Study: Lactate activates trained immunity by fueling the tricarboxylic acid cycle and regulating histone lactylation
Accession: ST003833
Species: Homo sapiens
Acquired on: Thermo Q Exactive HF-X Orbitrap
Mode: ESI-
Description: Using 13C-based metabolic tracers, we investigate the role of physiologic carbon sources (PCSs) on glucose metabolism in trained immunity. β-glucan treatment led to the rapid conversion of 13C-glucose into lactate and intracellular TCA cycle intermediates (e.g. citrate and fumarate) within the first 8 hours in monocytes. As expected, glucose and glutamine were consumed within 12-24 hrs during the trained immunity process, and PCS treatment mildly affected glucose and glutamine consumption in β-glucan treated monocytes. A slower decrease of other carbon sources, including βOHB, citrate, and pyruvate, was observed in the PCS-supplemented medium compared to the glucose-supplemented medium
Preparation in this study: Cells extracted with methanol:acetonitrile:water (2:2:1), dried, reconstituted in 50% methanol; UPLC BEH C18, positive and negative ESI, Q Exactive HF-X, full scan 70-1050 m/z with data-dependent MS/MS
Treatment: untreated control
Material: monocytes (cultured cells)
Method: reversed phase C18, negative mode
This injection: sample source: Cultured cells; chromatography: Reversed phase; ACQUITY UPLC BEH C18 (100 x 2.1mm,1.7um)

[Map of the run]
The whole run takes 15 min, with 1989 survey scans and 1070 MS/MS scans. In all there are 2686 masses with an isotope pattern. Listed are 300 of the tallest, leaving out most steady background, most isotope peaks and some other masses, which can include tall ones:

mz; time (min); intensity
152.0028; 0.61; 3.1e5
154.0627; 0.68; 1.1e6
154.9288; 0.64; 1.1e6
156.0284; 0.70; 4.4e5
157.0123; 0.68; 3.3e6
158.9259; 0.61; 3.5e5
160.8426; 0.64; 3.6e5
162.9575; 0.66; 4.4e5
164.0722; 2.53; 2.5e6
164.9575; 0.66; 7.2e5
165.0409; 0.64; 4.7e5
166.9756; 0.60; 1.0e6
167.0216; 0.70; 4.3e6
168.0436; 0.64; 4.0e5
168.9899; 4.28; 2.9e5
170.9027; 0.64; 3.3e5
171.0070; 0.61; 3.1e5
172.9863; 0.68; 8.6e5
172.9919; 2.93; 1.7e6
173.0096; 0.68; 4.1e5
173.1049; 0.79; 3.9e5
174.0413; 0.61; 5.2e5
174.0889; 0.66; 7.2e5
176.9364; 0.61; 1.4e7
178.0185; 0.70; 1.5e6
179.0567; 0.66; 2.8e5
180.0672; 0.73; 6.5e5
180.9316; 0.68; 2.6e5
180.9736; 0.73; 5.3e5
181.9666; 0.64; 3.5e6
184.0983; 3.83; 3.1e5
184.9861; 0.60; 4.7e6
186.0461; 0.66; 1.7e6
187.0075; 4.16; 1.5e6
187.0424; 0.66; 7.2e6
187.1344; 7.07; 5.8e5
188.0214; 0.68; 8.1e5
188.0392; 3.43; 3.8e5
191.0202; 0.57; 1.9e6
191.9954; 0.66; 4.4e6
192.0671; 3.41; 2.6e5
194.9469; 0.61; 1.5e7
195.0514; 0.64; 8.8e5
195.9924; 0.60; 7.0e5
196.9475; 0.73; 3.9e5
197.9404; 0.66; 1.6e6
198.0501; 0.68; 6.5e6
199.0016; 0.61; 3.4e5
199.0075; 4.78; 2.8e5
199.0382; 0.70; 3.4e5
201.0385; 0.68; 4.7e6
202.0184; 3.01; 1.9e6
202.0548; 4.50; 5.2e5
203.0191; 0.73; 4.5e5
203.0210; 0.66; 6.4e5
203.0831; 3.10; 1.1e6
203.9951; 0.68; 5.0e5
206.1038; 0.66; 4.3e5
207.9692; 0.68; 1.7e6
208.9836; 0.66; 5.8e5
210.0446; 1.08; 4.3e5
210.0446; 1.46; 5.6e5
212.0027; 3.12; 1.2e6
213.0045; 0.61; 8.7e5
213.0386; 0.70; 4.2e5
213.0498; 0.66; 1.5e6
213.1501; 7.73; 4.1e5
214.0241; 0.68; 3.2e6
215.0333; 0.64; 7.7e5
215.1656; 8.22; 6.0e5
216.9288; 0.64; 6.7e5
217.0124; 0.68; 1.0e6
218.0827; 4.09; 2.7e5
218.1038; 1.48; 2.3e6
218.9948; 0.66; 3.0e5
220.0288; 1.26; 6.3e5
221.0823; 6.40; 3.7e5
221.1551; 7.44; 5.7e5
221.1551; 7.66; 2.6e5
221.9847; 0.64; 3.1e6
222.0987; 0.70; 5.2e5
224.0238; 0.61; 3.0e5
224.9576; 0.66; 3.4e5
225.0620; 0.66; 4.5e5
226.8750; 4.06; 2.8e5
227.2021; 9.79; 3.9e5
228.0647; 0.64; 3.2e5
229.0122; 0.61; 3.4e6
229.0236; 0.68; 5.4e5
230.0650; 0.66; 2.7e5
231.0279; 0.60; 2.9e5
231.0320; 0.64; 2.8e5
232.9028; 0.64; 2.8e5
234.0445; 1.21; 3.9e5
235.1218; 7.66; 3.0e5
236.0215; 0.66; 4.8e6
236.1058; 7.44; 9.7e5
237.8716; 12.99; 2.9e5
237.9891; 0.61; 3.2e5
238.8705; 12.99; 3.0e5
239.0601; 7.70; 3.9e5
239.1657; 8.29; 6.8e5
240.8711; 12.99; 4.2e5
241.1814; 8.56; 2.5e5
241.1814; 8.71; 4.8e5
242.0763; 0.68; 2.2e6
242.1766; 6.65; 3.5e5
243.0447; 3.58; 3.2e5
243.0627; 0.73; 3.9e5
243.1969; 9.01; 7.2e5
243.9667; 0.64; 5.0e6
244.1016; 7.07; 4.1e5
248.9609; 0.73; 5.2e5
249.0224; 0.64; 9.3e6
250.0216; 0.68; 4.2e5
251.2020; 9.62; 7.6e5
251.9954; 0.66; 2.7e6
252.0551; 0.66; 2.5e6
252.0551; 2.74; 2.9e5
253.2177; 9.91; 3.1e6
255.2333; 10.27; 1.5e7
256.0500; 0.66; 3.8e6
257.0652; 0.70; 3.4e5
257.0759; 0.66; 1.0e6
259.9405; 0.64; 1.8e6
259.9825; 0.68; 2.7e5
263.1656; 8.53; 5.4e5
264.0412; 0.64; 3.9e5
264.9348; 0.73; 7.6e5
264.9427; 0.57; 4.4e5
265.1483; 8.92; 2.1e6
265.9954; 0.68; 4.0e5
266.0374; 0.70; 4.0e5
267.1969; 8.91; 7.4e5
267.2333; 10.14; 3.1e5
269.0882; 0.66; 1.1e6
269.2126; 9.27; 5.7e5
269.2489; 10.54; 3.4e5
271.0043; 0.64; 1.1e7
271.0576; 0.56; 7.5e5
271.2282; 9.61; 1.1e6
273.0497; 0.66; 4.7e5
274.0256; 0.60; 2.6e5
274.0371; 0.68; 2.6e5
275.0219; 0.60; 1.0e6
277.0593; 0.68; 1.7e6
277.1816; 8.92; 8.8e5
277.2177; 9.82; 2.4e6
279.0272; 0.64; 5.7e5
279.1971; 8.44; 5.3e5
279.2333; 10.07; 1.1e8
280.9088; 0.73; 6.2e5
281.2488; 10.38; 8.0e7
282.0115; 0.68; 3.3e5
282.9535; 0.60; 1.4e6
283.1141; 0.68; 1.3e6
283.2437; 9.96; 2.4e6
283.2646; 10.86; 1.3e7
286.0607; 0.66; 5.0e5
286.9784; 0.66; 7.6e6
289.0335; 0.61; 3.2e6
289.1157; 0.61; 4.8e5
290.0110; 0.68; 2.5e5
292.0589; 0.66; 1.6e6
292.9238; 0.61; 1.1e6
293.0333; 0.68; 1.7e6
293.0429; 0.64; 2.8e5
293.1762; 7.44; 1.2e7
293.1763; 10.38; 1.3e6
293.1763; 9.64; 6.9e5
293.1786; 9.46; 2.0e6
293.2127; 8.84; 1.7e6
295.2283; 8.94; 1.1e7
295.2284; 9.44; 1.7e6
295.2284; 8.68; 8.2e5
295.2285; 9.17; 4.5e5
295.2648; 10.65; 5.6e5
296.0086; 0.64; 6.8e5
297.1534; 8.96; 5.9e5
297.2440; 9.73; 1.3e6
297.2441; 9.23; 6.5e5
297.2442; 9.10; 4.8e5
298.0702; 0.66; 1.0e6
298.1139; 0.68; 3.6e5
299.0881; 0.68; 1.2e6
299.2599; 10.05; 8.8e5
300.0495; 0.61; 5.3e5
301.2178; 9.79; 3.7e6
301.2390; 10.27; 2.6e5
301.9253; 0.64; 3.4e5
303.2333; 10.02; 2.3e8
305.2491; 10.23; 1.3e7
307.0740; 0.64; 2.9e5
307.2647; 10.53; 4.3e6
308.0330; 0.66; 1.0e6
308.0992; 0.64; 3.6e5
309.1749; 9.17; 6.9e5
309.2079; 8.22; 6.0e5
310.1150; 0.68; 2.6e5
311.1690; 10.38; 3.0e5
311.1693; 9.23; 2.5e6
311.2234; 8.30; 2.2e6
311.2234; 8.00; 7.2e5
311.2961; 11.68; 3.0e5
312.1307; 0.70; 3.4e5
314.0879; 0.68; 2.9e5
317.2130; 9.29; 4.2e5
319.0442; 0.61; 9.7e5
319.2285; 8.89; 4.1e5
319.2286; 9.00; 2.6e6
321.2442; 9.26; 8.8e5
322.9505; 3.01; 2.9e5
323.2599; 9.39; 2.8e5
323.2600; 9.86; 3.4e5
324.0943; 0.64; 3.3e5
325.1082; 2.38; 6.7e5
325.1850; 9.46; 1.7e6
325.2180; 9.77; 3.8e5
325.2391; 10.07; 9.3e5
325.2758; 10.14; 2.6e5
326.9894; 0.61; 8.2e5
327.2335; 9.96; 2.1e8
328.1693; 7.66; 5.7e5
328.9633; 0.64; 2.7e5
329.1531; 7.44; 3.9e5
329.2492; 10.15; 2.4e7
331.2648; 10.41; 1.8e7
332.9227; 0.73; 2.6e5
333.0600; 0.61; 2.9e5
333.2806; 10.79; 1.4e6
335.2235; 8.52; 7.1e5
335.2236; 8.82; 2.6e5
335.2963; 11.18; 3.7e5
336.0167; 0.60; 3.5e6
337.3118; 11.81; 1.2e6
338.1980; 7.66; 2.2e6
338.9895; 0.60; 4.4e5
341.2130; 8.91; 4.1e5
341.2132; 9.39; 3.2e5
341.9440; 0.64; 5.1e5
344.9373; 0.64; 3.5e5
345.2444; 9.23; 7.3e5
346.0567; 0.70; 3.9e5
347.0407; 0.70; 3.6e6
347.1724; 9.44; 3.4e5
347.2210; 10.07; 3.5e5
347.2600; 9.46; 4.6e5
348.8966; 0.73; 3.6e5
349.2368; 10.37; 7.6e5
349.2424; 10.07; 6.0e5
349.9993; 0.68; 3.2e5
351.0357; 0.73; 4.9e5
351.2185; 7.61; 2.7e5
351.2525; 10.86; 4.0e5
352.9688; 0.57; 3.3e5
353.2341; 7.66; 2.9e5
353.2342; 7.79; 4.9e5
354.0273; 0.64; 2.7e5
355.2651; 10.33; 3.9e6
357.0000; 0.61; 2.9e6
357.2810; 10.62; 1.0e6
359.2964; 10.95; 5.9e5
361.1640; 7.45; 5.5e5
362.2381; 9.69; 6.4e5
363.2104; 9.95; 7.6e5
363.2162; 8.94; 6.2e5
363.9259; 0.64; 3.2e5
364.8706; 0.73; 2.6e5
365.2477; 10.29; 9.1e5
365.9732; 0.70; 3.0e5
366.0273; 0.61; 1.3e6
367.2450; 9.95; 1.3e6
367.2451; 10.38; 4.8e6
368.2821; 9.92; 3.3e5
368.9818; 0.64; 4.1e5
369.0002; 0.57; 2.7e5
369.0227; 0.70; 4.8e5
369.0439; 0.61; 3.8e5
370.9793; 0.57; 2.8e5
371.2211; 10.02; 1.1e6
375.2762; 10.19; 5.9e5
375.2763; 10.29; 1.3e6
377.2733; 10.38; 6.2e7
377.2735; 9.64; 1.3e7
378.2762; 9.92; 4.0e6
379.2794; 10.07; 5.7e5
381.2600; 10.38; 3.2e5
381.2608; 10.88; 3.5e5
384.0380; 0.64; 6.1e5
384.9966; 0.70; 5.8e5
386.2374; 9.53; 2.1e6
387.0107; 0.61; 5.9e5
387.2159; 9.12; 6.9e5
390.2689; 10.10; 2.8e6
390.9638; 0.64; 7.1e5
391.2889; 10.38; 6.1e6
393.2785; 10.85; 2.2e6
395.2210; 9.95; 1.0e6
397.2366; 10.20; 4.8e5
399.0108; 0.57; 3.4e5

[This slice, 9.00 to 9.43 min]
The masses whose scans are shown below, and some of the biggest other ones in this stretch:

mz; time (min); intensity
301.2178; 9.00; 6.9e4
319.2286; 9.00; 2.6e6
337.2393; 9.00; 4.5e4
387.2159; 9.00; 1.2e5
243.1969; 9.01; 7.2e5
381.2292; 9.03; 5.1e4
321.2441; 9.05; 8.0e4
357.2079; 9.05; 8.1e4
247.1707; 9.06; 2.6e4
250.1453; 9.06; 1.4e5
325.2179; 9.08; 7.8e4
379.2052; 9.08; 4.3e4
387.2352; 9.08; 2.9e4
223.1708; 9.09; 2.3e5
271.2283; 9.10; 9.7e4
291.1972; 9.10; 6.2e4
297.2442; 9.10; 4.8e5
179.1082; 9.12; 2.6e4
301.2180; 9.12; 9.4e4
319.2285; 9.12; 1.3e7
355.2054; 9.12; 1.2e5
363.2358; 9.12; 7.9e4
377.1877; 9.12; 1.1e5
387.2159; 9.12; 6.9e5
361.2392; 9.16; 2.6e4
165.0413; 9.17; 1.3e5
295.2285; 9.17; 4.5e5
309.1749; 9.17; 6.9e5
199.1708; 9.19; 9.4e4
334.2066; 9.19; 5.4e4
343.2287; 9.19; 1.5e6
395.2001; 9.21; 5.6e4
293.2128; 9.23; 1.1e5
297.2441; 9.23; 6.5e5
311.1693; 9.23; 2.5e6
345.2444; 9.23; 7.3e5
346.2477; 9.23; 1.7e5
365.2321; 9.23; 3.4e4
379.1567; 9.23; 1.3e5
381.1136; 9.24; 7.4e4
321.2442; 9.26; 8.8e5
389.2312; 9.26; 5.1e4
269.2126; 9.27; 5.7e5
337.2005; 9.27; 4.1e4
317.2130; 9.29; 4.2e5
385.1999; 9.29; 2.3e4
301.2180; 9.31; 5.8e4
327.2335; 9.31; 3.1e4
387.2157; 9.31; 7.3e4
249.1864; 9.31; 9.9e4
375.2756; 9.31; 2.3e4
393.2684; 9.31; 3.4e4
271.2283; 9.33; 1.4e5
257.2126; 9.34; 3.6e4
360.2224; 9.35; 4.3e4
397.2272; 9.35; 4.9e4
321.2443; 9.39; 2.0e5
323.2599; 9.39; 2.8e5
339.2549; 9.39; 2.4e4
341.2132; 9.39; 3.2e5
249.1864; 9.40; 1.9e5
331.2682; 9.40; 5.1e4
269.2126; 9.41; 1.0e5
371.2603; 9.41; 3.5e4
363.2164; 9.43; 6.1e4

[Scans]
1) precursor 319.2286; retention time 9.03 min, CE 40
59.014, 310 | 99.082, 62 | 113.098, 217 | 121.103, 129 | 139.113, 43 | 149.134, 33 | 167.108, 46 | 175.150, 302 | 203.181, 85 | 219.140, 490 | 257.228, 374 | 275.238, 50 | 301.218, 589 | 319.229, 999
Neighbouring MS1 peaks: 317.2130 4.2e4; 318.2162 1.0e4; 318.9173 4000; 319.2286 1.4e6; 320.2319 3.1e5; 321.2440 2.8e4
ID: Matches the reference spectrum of FA 20:4;O: C20H32O3, ion [M-H]-. Compound class: fatty acid.
Fragment ions: 319.229: precursor; 301.218: C20H29O2- (loss of H2O); 275.238: C19H31O- (loss of CO2); 257.228: C19H29- (loss of CH2O3); 219.140: C14H19O2- (loss of C6H12O); 203.181: C15H23- (loss of C5H8O3); 175.150: C13H19- (loss of C7H12O3); 167.108: C10H15O2- (loss of C10H16O); 149.134: C11H17- (loss of C9H14O3); 139.113: C9H15O- (loss of C11H16O2); 121.103: C9H13- (loss of C11H18O3); 113.098: C7H13O-; 99.082: C6H11O-; 59.014: C2H3O2-

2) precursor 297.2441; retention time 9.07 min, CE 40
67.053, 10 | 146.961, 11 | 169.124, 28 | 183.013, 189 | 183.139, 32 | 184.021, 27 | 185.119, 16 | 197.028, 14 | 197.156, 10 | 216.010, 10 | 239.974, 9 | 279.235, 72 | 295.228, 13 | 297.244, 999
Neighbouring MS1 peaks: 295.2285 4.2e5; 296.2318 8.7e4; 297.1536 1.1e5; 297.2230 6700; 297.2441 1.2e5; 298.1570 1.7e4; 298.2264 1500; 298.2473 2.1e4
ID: Ion formula C18H33O3-; adduct and structure open. The spectrum may be mixed.

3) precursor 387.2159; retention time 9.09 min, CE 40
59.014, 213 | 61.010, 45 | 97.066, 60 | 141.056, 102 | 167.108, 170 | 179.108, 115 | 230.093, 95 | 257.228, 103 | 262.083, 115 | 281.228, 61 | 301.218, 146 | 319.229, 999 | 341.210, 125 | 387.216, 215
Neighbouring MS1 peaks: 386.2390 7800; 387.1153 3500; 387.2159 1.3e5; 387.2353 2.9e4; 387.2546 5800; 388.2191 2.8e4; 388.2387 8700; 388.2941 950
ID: Comes out with scan 1, and the two masses fit one molecule, C20H32O3, as [M-H]- there and [M-H+HCOONa]- here. That would make the ion C21H32NaO5-.
Fragment ions: 387.216: precursor; 341.210: C20H30NaO3- (loss of CH2O2); 319.229: C20H31O3- (loss of CHNaO2); 301.218: C20H29O2- (loss of CH3NaO3); 262.083: C12H15NaO5-•; 257.228: C19H29- (loss of C2H3NaO5); 179.108: C11H15O2-; 167.108: C10H15O2-; 141.056: C7H9O3-; 97.066: C6H9O-; 59.014: C2H3O2-

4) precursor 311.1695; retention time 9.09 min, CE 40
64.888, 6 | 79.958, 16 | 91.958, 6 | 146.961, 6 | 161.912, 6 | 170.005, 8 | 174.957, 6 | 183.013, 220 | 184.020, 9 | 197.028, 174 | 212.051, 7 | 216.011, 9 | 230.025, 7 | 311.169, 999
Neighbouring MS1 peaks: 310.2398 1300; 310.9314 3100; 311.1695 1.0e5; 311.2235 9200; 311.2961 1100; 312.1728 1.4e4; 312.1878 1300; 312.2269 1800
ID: C17H27O3S-; most likely C17H28O3S as [M-H]-. No structure assigned. Class: Benzene and substituted derivatives.
Ranked candidates for C17H28O3S [M-H]-: 4-undecan-3-ylbenzenesulfonic acid, CCCCCCCCC(CC)c1ccc(S(=O)(=O)O)cc1 (0.13); 4-undecan-6-ylbenzenesulfonic acid, CCCCCC(CCCCC)c1ccc(S(=O)(=O)O)cc1 (0.11); C11-LAS, CCCCCCC(CCCC)c1ccc(S(=O)(=O)O)cc1 (0.07); 4-undecan-2-ylbenzenesulfonic acid, CCCCCCCCCC(C)c1ccc(S(=O)(=O)O)cc1 (0.07); not listed (0.62)
Fragment ions: 311.169: precursor; 197.028: C9H9O3S- (loss of C8H18); 183.013: C8H7O3S- (loss of C9H20)

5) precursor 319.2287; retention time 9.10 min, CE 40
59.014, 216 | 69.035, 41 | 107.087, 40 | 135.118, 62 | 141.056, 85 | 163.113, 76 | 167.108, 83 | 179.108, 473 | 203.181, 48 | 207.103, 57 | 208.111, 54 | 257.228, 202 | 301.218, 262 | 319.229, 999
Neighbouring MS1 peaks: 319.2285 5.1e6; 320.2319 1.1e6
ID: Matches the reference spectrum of FA 20:4;O: C20H32O3, ion [M-H]-.
Fragment ions: 319.229: precursor; 301.218: C20H29O2- (loss of H2O); 257.228: C19H29- (loss of CH2O3); 208.111: C12H16O3-•; 207.103: C12H15O3- (loss of C8H16); 203.181: C15H23- (loss of C5H8O3); 179.108: C11H15O2- (loss of C9H16O); 163.113: C11H15O- (loss of C9H16O2); 135.118: C10H15- (loss of C10H16O3); 107.087: C8H11-; 69.035: C4H5O-; 59.014: C2H3O2-

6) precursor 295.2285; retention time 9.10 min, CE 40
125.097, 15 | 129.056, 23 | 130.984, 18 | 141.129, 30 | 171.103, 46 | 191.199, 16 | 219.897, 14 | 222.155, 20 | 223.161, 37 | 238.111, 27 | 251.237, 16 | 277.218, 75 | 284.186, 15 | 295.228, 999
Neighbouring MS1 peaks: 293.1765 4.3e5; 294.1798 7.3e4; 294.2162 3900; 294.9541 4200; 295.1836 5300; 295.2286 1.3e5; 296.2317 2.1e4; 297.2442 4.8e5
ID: A weak lead: FA 18:2;O, C18H32O3, [M-H]-.

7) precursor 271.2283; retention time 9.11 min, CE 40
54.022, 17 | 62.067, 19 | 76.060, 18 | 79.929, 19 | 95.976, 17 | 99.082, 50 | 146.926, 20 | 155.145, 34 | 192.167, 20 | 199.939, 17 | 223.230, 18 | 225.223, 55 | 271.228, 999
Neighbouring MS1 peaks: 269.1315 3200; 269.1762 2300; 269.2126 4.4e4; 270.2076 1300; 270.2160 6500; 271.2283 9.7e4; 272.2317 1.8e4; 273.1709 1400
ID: Tentative composition C16H31O3-.

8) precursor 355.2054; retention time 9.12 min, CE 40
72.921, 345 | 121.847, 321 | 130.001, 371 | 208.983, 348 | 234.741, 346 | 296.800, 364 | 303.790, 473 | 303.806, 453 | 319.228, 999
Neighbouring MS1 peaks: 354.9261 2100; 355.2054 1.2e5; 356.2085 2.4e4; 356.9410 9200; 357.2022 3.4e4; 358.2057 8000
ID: Appears at about the same time as scan 1, and together they fit one molecule, C20H32O3, as [M-H]- there and [M+Cl]- here. The ion is then C20H32ClO3-.

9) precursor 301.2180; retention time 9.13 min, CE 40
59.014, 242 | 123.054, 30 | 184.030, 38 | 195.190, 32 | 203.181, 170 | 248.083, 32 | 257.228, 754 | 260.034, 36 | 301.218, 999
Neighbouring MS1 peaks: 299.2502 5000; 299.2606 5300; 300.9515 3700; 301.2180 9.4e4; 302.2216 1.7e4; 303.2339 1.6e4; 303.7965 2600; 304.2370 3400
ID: Elutes with scan 1, and the two masses fit one molecule, C20H32O3, as [M-H]- there and [M-H-H2O]- here. The ion is then C20H29O2-.
Fragment ions: 301.218: precursor; 257.228: C19H29- (loss of CO2); 203.181: C15H23- (loss of C5H6O2); 59.014: C2H3O2-

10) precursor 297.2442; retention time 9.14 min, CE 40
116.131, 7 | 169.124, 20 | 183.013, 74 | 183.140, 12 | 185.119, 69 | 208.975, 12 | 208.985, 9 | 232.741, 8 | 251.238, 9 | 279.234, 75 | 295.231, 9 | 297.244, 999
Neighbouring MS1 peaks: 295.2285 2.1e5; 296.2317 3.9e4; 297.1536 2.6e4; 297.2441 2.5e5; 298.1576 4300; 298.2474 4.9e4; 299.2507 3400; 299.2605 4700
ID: Ion formula C18H33O3-; adduct and structure open. Class: Fatty Acyls.
Fragment ions: 297.244: precursor; 279.234: C18H31O2- (loss of H2O); 251.238: C17H31O- (loss of CH2O2); 185.119: C10H17O3- (loss of C8H16); 183.140: C11H19O2- (loss of C7H14O); 169.124: C10H17O2- (loss of C8H16O)

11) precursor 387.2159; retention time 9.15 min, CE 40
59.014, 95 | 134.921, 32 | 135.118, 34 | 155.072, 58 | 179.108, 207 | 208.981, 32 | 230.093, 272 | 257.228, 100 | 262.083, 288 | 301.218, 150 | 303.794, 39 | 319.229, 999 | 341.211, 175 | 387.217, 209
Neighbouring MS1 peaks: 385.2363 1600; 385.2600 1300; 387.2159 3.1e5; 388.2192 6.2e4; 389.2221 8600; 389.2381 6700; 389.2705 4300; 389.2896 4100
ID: Comes out with scan 1, and together they fit one molecule, C20H32O3, as [M-H]- there and [M-H+HCOONa]- here. The ion is then C21H32NaO5-.
Fragment ions: 387.217: precursor; 341.211: C20H30NaO3- (loss of CH2O2); 319.229: C20H31O3- (loss of CHNaO2); 301.218: C20H29O2- (loss of CH3NaO3); 262.083: C12H15NaO5-•; 257.228: C19H29- (loss of C2H3NaO5); 230.093: C12H15NaO3-•; 179.108: C11H15O2-; 155.072: C8H11O3-; 59.014: C2H3O2-

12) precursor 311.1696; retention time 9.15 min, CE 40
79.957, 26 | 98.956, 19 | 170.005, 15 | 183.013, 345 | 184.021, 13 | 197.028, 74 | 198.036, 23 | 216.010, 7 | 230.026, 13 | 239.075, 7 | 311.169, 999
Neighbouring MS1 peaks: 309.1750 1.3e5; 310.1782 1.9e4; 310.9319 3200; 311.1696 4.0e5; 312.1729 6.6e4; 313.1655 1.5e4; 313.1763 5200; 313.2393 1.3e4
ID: C17H27O3S-; most likely C17H28O3S as [M-H]-. No structure assigned. Class: Benzene and substituted derivatives.
Ranked candidates for C17H28O3S [M-H]-: 4-undecan-3-ylbenzenesulfonic acid, CCCCCCCCC(CC)c1ccc(S(=O)(=O)O)cc1 (0.13); 4-undecan-6-ylbenzenesulfonic acid, CCCCCC(CCCCC)c1ccc(S(=O)(=O)O)cc1 (0.11); C11-LAS, CCCCCCC(CCCC)c1ccc(S(=O)(=O)O)cc1 (0.07); 4-undecan-2-ylbenzenesulfonic acid, CCCCCCCCCC(C)c1ccc(S(=O)(=O)O)cc1 (0.07); not listed (0.62)
Fragment ions: 311.169: precursor; 197.028: C9H9O3S- (loss of C8H18); 183.013: C8H7O3S- (loss of C9H20)

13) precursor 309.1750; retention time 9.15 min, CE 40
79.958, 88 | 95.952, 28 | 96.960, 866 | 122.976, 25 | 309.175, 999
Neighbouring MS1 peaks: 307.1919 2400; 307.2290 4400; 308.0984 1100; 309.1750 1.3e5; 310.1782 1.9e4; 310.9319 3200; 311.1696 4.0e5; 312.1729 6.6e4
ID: Likely C12-ae1s (tentative), CCCCCCCCCCCCOCCOS(=O)(=O)O or a close isomer (C14H30O5S, [M-H]-). Class: Organic sulfuric acids and derivatives.
Fragment ions: 309.175: precursor; 96.960: HO4S-

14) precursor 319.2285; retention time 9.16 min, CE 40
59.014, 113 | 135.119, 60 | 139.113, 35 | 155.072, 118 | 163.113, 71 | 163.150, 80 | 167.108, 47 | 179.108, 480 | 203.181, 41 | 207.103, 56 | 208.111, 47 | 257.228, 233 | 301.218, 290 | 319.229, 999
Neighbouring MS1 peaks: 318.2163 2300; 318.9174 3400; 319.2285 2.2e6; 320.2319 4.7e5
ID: Lipid FA 20:4;O (C20H32O3, [M-H]-), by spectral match. Compound class: fatty acid.
Fragment ions: 319.229: precursor; 301.218: C20H29O2- (loss of H2O); 257.228: C19H29- (loss of CH2O3); 207.103: C12H15O3- (loss of C8H16); 203.181: C15H23- (loss of C5H8O3); 179.108: C11H15O2- (loss of C9H16O); 163.150: C12H19- (loss of C8H12O3); 163.113: C11H15O- (loss of C9H16O2); 139.113: C9H15O- (loss of C11H16O2); 135.119: C10H15- (loss of C10H16O3); 59.014: C2H3O2-

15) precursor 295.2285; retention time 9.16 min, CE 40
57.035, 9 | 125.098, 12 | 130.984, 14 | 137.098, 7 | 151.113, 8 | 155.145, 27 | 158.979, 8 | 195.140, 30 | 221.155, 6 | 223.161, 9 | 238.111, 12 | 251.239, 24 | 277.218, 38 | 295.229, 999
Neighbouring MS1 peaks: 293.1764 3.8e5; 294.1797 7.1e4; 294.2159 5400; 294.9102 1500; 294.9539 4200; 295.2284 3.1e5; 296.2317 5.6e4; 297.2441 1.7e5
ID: C18H31O3-; most likely C18H32O3 as [M-H]-. No structure assigned.
Fragment ions: 295.229: precursor; 277.218: C18H29O2- (loss of H2O); 251.239: C17H31O- (loss of CO2); 221.155: C14H21O2- (loss of C4H10O); 195.140: C12H19O2- (loss of C6H12O); 155.145: C10H19O- (loss of C8H12O2); 151.113: C10H15O- (loss of C8H16O2); 137.098: C9H13O- (loss of C9H18O2); 125.098: C8H13O- (loss of C10H18O2); 57.035: C3H5O-

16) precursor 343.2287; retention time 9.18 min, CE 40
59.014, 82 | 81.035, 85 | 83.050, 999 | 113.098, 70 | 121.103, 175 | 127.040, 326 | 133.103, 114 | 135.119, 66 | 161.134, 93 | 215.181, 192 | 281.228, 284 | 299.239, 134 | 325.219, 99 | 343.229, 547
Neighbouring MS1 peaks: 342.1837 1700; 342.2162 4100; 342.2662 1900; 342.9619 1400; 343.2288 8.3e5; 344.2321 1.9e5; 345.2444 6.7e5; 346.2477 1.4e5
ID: A weak lead: FA 22:6;O, C22H32O3, [M-H]-.
Fragment ions: 343.229: precursor; 325.219: C22H29O2- (loss of H2O); 299.239: C21H31O- (loss of CO2); 281.228: C21H29- (loss of CH2O3); 215.181: C16H23- (loss of C6H8O3); 161.134: C12H17- (loss of C10H14O3); 135.119: C10H15-; 133.103: C10H13-; 127.040: C6H7O3-; 121.103: C9H13-; 113.098: C7H13O-; 83.050: C5H7O-; 81.035: C5H5O-; 59.014: C2H3O2-

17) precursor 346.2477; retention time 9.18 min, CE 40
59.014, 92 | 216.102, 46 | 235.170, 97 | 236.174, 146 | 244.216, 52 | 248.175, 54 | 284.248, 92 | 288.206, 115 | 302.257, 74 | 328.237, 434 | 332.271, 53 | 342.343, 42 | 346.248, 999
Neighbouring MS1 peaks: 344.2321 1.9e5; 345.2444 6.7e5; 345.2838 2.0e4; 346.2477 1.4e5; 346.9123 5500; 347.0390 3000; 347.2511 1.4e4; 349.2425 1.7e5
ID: Ion formula C22H33O3-; adduct and structure open. What was isolated is the M+1 isotope of that ion.

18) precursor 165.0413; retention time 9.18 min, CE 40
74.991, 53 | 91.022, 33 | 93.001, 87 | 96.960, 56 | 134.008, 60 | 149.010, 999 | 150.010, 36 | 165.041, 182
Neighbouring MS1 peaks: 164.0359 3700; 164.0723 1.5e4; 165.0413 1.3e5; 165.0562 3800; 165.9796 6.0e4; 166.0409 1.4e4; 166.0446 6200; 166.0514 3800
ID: Ranked ion formulas (unconfirmed): C6H13OS2- 0.40. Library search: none.

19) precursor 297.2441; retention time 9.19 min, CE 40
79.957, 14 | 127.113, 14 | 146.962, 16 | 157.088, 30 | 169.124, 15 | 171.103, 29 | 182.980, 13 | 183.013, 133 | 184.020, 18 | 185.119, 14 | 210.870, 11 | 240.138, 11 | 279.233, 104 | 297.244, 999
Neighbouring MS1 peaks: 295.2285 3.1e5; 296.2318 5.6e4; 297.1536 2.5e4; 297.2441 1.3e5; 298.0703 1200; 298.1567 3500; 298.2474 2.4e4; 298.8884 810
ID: Ion formula C18H33O3-; adduct and structure open. This scan alone may not settle the call.
Fragment ions: 297.244: precursor; 279.233: C18H31O2- (loss of H2O); 185.119: C10H17O3- (loss of C8H16); 171.103: C9H15O3- (loss of C9H18); 169.124: C10H17O2- (loss of C8H16O); 157.088: C8H13O3- (loss of C10H20); 127.113: C8H15O- (loss of C10H18O2)

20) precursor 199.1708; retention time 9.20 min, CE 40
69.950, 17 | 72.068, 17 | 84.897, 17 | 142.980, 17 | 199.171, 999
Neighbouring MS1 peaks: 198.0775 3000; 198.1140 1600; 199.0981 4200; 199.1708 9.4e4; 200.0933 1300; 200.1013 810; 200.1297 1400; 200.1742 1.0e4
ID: Ion formula C12H23O2-; adduct and structure open.

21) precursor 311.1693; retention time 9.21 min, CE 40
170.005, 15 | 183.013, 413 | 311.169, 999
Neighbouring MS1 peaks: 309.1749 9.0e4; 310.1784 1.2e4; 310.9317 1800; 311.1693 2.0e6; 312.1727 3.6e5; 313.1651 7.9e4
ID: Ion formula C17H27O3S-; adduct and structure open. Class: Benzene and substituted derivatives.
Fragment ions: 311.169: precursor; 183.013: C8H7O3S- (loss of C9H20)

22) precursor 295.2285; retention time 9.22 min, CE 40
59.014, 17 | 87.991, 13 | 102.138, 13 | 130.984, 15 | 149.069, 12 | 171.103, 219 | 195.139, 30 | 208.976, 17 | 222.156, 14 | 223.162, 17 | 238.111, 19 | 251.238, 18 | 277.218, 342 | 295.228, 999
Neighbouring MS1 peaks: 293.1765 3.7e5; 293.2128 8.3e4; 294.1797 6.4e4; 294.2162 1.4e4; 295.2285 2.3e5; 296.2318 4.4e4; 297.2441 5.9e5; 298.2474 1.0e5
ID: Likely the lipid FA 18:2;O (C18H32O3, [M-H]-).
Fragment ions: 295.228: precursor; 277.218: C18H29O2- (loss of H2O); 251.238: C17H31O- (loss of CO2); 195.139: C12H19O2- (loss of C6H12O); 171.103: C9H15O3- (loss of C9H16); 59.014: C2H3O2-

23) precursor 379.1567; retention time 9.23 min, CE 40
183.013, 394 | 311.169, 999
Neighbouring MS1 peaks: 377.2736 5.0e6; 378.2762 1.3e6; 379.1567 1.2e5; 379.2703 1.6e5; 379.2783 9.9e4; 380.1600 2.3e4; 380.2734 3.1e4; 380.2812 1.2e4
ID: Elutes with scan 4, and the two masses fit one molecule, C17H28O3S, as [M-H]- there and [M-H+HCOONa]- here. So this ion is probably C18H28NaO5S-.
Fragment ions: 311.169: C17H27O3S- (loss of CHNaO2); 183.013: C8H7O3S- (loss of C10H21NaO2)

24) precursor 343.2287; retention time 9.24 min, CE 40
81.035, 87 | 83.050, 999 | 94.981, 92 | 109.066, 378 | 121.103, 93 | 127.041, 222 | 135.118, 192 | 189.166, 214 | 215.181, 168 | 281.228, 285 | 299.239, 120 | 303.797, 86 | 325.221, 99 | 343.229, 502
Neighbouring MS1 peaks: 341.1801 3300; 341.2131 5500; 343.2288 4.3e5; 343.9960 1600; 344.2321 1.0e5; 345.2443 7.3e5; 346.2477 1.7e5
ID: A weak lead: FA 22:6;O, C22H32O3, [M-H]-.
Fragment ions: 343.229: precursor; 299.239: C21H31O- (loss of CO2); 281.228: C21H29- (loss of CH2O3); 215.181: C16H23- (loss of C6H8O3); 189.166: C14H21- (loss of C8H10O3); 135.118: C10H15-; 127.041: C6H7O3-; 121.103: C9H13-; 109.066: C7H9O-; 83.050: C5H7O-; 81.035: C5H5O-

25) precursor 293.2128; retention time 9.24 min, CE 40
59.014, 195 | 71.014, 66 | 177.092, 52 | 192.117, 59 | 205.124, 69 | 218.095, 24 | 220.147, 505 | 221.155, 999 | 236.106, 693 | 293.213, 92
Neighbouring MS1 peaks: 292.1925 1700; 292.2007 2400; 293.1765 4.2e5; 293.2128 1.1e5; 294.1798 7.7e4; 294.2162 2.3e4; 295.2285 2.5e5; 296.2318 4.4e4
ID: C18H29O3-; most likely C18H30O3 as [M-H]-. No structure assigned.
Fragment ions: 293.213: precursor; 221.155: C14H21O2- (loss of C4H8O); 220.147: C14H20O2-•; 205.124: C13H17O2- (loss of C5H12O); 177.092: C11H13O2- (loss of C7H16O); 71.014: C3H3O2-; 59.014: C2H3O2-

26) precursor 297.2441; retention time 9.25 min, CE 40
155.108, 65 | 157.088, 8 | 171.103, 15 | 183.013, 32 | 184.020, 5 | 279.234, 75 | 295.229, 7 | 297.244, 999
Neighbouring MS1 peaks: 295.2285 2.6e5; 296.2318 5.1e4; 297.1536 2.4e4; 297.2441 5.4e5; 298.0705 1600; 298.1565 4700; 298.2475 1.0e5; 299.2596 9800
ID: Ion formula C18H33O3-; adduct and structure open. Class: Fatty Acyls.
Fragment ions: 297.244: precursor; 279.234: C18H31O2- (loss of H2O); 171.103: C9H15O3- (loss of C9H18); 157.088: C8H13O3- (loss of C10H20); 155.108: C9H15O2- (loss of C9H18O)

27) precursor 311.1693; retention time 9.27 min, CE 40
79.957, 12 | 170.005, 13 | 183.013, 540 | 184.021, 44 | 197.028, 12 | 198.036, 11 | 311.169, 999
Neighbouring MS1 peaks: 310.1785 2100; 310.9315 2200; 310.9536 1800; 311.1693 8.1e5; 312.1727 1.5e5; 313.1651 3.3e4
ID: Ion formula C17H27O3S-; adduct and structure open. Class: Benzene and substituted derivatives.
Fragment ions: 311.169: precursor; 183.013: C8H7O3S- (loss of C9H20)

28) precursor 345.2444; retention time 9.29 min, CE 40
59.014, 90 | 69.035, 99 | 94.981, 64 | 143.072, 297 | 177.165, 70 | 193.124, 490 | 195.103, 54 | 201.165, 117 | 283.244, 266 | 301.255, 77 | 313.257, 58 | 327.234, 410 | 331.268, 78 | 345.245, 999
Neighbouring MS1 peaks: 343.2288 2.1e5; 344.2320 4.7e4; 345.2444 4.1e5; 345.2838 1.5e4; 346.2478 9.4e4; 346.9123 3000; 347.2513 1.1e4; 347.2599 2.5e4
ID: C22H33O3-; most likely C22H34O3 as [M-H]-. No structure assigned.
Fragment ions: 345.245: precursor; 327.234: C22H31O2- (loss of H2O); 301.255: C21H33O- (loss of CO2); 283.244: C21H31- (loss of CH2O3); 201.165: C15H21- (loss of C7H12O3); 195.103: C11H15O3- (loss of C11H18); 193.124: C12H17O2- (loss of C10H16O); 177.165: C13H21- (loss of C9H12O3); 143.072: C7H11O3-; 69.035: C4H5O-; 59.014: C2H3O2-

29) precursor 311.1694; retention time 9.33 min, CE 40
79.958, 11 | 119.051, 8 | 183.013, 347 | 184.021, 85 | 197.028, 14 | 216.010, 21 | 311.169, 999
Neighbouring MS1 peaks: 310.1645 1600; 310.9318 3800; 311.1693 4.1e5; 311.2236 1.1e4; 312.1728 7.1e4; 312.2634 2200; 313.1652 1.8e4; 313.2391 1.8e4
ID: C17H27O3S-; most likely C17H28O3S as [M-H]-. No structure assigned. Class: Benzene and substituted derivatives.
Ranked candidates for C17H28O3S [M-H]-: 4-undecan-3-ylbenzenesulfonic acid, CCCCCCCCC(CC)c1ccc(S(=O)(=O)O)cc1 (0.13); 4-undecan-6-ylbenzenesulfonic acid, CCCCCC(CCCCC)c1ccc(S(=O)(=O)O)cc1 (0.11); C11-LAS, CCCCCCC(CCCC)c1ccc(S(=O)(=O)O)cc1 (0.07); 4-undecan-2-ylbenzenesulfonic acid, CCCCCCCCCC(C)c1ccc(S(=O)(=O)O)cc1 (0.07); not listed (0.62)
Fragment ions: 311.169: precursor; 197.028: C9H9O3S- (loss of C8H18); 184.021: C8H8O3S-•; 183.013: C8H7O3S- (loss of C9H20)

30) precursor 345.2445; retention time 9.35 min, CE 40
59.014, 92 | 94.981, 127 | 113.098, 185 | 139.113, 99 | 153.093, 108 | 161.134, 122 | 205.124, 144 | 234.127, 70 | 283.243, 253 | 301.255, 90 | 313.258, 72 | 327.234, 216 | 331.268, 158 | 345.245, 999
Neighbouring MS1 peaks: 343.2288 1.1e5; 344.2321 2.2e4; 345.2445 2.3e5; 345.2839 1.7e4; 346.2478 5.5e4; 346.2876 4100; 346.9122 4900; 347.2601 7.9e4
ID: Likely the lipid FA 22:5;O (C22H34O3, [M-H]-).
Fragment ions: 345.245: precursor; 327.234: C22H31O2- (loss of H2O); 301.255: C21H33O- (loss of CO2); 283.243: C21H31- (loss of CH2O3); 234.127: C14H18O3-•; 205.124: C13H17O2- (loss of C9H16O); 161.134: C12H17- (loss of C10H16O3); 153.093: C9H13O2- (loss of C13H20O); 139.113: C9H15O-; 113.098: C7H13O-; 59.014: C2H3O2-

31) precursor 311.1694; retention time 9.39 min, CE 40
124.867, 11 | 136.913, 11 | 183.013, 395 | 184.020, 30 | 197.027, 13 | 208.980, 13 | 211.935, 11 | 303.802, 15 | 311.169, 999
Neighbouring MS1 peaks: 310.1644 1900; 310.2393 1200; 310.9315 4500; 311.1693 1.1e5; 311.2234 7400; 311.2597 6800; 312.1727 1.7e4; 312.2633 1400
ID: C17H27O3S-; most likely C17H28O3S as [M-H]-. No structure assigned. Class: Benzene and substituted derivatives.
Ranked candidates for C17H28O3S [M-H]-: 4-undecan-3-ylbenzenesulfonic acid, CCCCCCCCC(CC)c1ccc(S(=O)(=O)O)cc1 (0.13); 4-undecan-6-ylbenzenesulfonic acid, CCCCCC(CCCCC)c1ccc(S(=O)(=O)O)cc1 (0.11); C11-LAS, CCCCCCC(CCCC)c1ccc(S(=O)(=O)O)cc1 (0.07); 4-undecan-2-ylbenzenesulfonic acid, CCCCCCCCCC(C)c1ccc(S(=O)(=O)O)cc1 (0.07); not listed (0.62)
Fragment ions: 311.169: precursor; 183.013: C8H7O3S- (loss of C9H20)

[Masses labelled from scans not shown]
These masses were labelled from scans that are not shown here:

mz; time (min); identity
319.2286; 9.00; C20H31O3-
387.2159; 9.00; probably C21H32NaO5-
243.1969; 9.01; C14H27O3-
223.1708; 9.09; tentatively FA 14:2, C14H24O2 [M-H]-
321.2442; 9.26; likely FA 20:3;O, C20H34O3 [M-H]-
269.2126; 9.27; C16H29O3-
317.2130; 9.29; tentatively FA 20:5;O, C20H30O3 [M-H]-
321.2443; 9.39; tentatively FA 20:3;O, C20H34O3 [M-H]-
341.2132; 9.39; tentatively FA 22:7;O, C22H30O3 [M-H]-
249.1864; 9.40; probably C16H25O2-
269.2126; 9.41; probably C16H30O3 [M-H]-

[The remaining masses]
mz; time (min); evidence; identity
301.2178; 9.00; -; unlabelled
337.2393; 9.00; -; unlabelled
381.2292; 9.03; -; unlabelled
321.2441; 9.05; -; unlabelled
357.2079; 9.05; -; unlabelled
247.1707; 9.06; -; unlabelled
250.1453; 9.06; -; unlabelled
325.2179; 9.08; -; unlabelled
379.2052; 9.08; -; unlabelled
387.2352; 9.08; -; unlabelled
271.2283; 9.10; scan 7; tentatively C16H31O3-
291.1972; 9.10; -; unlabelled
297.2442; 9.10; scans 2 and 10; probably C18H33O3- (the spectrum may be mixed)
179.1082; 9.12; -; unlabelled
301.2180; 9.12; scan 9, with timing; probably [M-H-H2O]- of the molecule that gives 319.2285 (putatively FA 20:4;O)
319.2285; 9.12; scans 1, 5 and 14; putatively FA 20:4;O, C20H32O3 [M-H]-
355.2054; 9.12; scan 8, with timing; probably [M+Cl]- of the molecule that gives 319.2285 (putatively FA 20:4;O)
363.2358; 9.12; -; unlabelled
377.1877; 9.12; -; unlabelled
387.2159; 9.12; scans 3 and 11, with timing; probably [M-H+HCOONa]- of the molecule that gives 319.2285 (putatively FA 20:4;O)
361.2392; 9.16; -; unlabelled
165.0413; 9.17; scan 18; unlabelled
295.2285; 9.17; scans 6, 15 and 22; likely FA 18:2;O, C18H32O3 [M-H]-
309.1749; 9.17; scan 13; likely C12-ae1s (tentative) or an isomer, C14H30O5S [M-H]-, usually a lab contaminant
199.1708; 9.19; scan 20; probably C12H23O2-
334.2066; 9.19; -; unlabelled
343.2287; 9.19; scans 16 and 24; tentatively FA 22:6;O, C22H32O3 [M-H]-
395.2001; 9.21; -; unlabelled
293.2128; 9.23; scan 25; probably C18H30O3 [M-H]-
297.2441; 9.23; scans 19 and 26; probably C18H33O3-
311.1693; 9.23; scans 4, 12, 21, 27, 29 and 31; probably C17H28O3S [M-H]-
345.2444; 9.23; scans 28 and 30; likely FA 22:5;O, C22H34O3 [M-H]-
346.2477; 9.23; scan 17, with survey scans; probably an isotope peak of 345.2444
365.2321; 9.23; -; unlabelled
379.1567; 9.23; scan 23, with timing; probably [M-H+HCOONa]- of the molecule that gives 311.1693 (C17H28O3S)
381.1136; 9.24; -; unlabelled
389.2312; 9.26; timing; probably [M-H+HCOONa]- of the molecule that gives 321.2442 (likely FA 20:3;O)
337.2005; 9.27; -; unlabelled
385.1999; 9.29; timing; probably [M-H+HCOONa]- of the molecule that gives 317.2130 (tentatively FA 20:5;O)
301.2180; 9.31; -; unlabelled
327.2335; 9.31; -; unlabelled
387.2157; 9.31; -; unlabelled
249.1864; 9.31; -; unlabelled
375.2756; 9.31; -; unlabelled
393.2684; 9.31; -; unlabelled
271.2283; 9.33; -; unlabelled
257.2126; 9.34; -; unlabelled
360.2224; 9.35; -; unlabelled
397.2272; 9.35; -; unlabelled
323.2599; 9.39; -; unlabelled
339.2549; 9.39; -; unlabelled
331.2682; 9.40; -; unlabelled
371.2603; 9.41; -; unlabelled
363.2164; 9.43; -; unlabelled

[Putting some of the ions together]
- At 9.12 min, 4 masses probably come from one molecule, putatively FA 20:4;O (C20H32O3): 319.2285 [M-H]-, 355.2054 [M+Cl]-, 387.2159 [M-H+HCOONa]- and 301.2180 [M-H-H2O]-.
- At 9.23 min, 2 masses probably come from one molecule, C17H28O3S: 311.1693 [M-H]- and 379.1567 [M-H+HCOONa]-.
- At 9.26 min, 2 masses probably come from one molecule, likely FA 20:3;O (C20H34O3): 321.2442 [M-H]- and 389.2312 [M-H+HCOONa]-.
- At 9.29 min, 2 masses probably come from one molecule, tentatively FA 20:5;O (C20H30O3): 317.2130 [M-H]- and 385.1999 [M-H+HCOONa]-.